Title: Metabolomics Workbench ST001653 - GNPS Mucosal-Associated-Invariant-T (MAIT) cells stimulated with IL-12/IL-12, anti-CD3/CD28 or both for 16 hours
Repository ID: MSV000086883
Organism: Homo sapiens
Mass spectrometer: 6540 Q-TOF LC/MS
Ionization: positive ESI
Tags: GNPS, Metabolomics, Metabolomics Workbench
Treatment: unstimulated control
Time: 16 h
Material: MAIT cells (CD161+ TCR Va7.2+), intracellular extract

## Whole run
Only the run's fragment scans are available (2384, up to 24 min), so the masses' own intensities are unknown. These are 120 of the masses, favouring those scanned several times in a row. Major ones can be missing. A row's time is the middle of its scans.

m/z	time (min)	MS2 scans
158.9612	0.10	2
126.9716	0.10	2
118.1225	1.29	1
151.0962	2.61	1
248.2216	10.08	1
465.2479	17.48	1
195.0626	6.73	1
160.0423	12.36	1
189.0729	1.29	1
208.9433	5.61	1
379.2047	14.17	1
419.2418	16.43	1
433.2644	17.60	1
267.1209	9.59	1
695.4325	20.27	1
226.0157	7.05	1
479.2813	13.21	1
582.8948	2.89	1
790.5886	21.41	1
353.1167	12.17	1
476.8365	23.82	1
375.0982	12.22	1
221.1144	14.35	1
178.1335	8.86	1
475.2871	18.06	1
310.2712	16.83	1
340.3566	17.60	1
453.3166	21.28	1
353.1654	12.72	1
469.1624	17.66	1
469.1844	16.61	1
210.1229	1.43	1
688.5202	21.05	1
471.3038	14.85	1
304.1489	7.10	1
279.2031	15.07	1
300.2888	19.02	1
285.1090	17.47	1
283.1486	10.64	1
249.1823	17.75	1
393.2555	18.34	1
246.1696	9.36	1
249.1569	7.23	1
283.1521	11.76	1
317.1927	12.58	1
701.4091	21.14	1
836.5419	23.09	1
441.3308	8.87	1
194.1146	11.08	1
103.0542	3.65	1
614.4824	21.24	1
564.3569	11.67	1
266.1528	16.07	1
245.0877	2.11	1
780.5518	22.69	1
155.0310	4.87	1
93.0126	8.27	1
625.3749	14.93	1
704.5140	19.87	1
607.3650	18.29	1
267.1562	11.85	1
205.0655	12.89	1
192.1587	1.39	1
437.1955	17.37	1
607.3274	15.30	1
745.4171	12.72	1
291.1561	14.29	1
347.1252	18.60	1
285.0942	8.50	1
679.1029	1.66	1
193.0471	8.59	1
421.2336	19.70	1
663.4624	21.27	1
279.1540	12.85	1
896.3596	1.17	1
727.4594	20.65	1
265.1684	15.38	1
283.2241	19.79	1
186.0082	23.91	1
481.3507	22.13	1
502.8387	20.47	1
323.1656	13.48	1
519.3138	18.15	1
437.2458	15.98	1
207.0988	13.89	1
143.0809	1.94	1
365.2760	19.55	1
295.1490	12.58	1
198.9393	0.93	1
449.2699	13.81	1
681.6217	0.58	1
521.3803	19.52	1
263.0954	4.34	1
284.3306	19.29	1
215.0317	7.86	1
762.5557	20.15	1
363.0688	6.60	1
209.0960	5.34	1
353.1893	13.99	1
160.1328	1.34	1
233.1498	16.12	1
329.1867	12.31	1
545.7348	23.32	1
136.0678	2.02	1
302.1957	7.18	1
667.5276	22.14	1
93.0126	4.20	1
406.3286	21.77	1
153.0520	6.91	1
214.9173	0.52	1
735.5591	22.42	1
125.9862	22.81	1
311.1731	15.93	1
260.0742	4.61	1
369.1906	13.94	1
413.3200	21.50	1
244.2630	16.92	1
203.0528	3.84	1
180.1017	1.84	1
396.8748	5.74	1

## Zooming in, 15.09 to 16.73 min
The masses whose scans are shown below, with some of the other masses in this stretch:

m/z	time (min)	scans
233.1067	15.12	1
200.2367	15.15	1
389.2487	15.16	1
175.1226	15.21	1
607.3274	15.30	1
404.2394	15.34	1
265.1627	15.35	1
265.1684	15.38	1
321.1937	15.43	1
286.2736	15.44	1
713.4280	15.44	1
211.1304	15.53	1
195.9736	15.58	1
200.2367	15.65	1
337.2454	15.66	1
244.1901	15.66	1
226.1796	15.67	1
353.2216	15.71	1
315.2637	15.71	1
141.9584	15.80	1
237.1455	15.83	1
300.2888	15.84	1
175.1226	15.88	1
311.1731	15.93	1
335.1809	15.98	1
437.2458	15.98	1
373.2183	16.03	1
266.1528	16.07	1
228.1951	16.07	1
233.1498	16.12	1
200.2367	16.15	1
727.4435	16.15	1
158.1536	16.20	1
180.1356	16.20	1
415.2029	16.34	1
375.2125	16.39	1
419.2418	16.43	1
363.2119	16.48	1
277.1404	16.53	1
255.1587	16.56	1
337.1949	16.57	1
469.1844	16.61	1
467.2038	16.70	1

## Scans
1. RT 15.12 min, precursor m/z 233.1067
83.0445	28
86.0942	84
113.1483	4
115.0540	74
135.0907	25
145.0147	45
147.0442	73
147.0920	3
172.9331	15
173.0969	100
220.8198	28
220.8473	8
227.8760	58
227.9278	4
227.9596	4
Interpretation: No formula scored well. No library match.

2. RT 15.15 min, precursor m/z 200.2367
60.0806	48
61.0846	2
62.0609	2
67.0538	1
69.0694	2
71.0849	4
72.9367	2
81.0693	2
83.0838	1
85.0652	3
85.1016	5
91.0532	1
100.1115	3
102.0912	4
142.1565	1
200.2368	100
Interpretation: Assigned ions: 100.1115 C6H14N+, 85.1016 C6H13+, 71.0849 C5H11+, 60.0806 C3H10N+. C13H30N+; most likely C13H30N as [M]+. No structure assigned. Confidence 0.96. Likely class: Organonitrogen compounds.
Candidates for C13H30N [M]+, with the chance of each:
decyltrimethylammonium ion, CCCCCCCCCC[N+](C)(C)C, p=0.46
other, p=0.54

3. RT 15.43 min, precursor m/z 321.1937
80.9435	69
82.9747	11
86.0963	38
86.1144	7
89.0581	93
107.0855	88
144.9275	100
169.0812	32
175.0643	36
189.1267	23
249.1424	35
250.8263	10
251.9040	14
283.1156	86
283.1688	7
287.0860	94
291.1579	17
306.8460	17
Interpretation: By mass alone: 107.0855 C8H11+, 86.0963 C5H12N+. Often a marker: 86.0963 (leucine or isoleucine immonium); isomers are possible. No formula scored well. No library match.

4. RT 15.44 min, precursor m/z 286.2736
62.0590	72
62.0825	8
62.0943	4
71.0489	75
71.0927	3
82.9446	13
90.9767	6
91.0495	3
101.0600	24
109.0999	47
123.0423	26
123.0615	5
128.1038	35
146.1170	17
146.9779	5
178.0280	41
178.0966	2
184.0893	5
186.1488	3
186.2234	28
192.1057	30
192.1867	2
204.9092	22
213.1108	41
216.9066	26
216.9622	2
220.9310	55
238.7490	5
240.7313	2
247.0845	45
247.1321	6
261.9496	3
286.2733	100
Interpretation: Lipid: NAE 15:0 (C17H35NO2, [M+H]+). The spectrum gives chain length, not branching or attachment site.

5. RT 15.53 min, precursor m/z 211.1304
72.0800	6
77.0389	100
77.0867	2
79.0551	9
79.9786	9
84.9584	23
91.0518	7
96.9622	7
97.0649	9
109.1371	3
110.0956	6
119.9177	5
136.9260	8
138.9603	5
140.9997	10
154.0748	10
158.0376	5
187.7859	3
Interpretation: Tentatively 10-Hydroxydecanoic acid, O=C(O)CCCCCCCCCO or a related isomer (C10H20O3, [M+Na]+). Confidence 0.67.
Candidates for C10H20O3 [M+Na]+, with the chance of each:
10-Hydroxydecanoic acid, O=C(O)CCCCCCCCCO, p=0.44
2,6-Dimethyl-7-octene-2,3,6-triol, C=CC(C)(O)CCC(O)C(C)(C)O, p=0.03
other, p=0.53

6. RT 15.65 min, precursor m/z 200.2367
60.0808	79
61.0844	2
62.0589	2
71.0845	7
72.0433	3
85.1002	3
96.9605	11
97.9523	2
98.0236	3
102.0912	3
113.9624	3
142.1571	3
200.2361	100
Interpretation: Fragments: 71.0845 C5H11+, 60.0808 C3H10N+. C13H30N+; most likely C13H30N as [M]+. No structure assigned. Confidence 0.97. Likely class: Organonitrogen compounds.
Candidates for C13H30N [M]+, with the chance of each:
decyltrimethylammonium ion, CCCCCCCCCC[N+](C)(C)C, p=0.46
other, p=0.54

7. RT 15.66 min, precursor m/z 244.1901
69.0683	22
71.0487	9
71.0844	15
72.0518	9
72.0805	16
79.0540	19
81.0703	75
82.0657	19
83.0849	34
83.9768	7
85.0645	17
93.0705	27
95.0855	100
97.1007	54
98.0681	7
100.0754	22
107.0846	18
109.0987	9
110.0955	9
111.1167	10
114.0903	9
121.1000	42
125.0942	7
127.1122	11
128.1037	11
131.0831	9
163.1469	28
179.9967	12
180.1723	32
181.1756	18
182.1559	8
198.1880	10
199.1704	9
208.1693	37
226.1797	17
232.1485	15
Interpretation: Composition C13H26NO3+; not identified further. Confidence 0.99.

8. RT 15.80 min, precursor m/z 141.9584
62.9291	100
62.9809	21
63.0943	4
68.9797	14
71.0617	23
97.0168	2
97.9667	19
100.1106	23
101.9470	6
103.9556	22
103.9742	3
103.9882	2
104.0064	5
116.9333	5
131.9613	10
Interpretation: Reads as inorganic or metal-containing ion. Confidence 0.65.

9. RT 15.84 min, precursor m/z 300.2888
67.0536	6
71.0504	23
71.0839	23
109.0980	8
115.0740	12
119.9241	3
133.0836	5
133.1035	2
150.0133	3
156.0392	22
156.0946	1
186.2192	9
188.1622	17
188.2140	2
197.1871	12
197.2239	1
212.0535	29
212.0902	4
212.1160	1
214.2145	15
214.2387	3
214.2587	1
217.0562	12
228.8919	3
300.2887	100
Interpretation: Tentative composition C18H38NO2+.

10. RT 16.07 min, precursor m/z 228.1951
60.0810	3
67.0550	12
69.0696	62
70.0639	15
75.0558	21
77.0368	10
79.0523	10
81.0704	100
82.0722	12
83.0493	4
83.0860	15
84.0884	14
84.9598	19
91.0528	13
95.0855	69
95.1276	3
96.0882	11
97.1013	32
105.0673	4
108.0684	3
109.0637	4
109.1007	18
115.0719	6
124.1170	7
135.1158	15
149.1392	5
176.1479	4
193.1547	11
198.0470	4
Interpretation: Composition C13H26NO2+; not identified further. Confidence 0.99.

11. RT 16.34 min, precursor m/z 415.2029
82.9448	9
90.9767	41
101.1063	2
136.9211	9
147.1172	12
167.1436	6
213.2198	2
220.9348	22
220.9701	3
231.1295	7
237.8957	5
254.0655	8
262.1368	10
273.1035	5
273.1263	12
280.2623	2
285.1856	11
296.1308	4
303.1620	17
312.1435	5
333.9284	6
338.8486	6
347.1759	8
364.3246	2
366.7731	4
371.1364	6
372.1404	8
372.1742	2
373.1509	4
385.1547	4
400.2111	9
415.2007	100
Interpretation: By mass alone: 167.1436 C11H19O+, 147.1172 C11H15+. No formula scored well. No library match.

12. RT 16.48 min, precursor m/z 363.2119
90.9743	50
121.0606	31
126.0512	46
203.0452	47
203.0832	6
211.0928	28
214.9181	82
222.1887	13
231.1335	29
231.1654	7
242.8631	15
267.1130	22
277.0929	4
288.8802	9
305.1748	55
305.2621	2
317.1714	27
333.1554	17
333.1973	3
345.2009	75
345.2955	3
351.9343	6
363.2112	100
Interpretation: Precursor loses H2O to 345.2009, C2H6O to 317.1714. No formula scored well. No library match.

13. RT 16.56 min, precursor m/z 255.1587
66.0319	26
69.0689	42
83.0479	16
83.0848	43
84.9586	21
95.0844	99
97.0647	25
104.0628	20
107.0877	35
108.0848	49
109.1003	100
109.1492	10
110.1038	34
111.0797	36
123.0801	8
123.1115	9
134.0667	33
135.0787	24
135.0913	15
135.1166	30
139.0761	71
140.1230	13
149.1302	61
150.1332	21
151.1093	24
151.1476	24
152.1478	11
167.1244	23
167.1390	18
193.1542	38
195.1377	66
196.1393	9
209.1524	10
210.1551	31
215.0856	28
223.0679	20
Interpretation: Composition C14H23O4+; not identified further. Confidence 0.96.

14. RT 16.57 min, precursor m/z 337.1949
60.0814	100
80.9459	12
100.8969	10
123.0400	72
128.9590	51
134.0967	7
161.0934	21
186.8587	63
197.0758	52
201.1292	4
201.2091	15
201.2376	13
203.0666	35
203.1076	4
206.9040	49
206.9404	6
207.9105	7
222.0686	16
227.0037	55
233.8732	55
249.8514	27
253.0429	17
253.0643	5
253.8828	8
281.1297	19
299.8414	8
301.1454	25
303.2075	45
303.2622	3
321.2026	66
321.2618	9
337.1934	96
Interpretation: Precursor loses H2S to 303.2075. By mass alone: 134.0967 C9H12N+, 60.0814 C3H10N+. No formula scored well. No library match.

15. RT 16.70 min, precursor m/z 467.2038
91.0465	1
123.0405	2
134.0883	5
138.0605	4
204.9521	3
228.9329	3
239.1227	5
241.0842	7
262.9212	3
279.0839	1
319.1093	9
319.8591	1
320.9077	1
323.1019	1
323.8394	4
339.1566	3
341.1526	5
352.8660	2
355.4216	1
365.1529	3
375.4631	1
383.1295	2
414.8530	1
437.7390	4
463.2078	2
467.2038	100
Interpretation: Tentative composition C25H32NaO7+.

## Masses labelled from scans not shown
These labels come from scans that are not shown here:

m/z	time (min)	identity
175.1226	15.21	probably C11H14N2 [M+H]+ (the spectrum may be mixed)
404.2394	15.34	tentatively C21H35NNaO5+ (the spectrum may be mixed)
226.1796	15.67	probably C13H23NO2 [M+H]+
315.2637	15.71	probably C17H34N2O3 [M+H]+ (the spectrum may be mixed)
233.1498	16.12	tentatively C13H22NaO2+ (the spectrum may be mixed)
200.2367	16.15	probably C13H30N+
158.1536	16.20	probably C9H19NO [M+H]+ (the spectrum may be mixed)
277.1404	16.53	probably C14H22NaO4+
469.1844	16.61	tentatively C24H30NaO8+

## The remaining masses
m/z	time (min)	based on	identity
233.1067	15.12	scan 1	no label
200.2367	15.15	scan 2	probably C13H30N [M]+
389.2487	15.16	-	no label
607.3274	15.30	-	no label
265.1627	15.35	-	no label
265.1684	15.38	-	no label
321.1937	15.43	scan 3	no label
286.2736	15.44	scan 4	NAE 15:0, C17H35NO2 [M+H]+
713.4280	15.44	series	probably a PEG-type polymer or detergent, in a series 44.026 Da apart in neutral mass
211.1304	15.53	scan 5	tentatively 10-Hydroxydecanoic acid or an isomer, C10H20O3 [M+Na]+
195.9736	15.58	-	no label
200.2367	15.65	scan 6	probably C13H30N [M]+
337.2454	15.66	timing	probably [M+Na]+ of the molecule that gives 315.2637 (C17H34N2O3)
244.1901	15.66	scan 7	C13H26NO3+
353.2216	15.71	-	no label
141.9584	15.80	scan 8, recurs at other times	probably an inorganic or metal-containing ion (perhaps background, or a peak's tail)
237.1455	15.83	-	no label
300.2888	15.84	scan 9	tentatively C18H38NO2+
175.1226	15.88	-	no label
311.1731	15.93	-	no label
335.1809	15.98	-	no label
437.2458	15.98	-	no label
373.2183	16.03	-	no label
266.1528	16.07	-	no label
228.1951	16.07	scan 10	C13H26NO2+
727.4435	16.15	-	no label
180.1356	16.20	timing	probably [M+Na]+ of the molecule that gives 158.1536 (C9H19NO)
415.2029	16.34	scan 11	no label
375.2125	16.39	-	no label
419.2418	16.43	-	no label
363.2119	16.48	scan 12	no label
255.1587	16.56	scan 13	C14H23O4+
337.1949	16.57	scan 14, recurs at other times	no label (perhaps background, or a peak's tail)
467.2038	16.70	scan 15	tentatively C25H32NaO7+

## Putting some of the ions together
- At 15.71 min, 2 masses probably come from one molecule, C17H34N2O3: 315.2637 [M+H]+ and 337.2454 [M+Na]+.
- At 16.20 min, 2 masses probably come from one molecule, C9H19NO: 158.1536 [M+H]+ and 180.1356 [M+Na]+.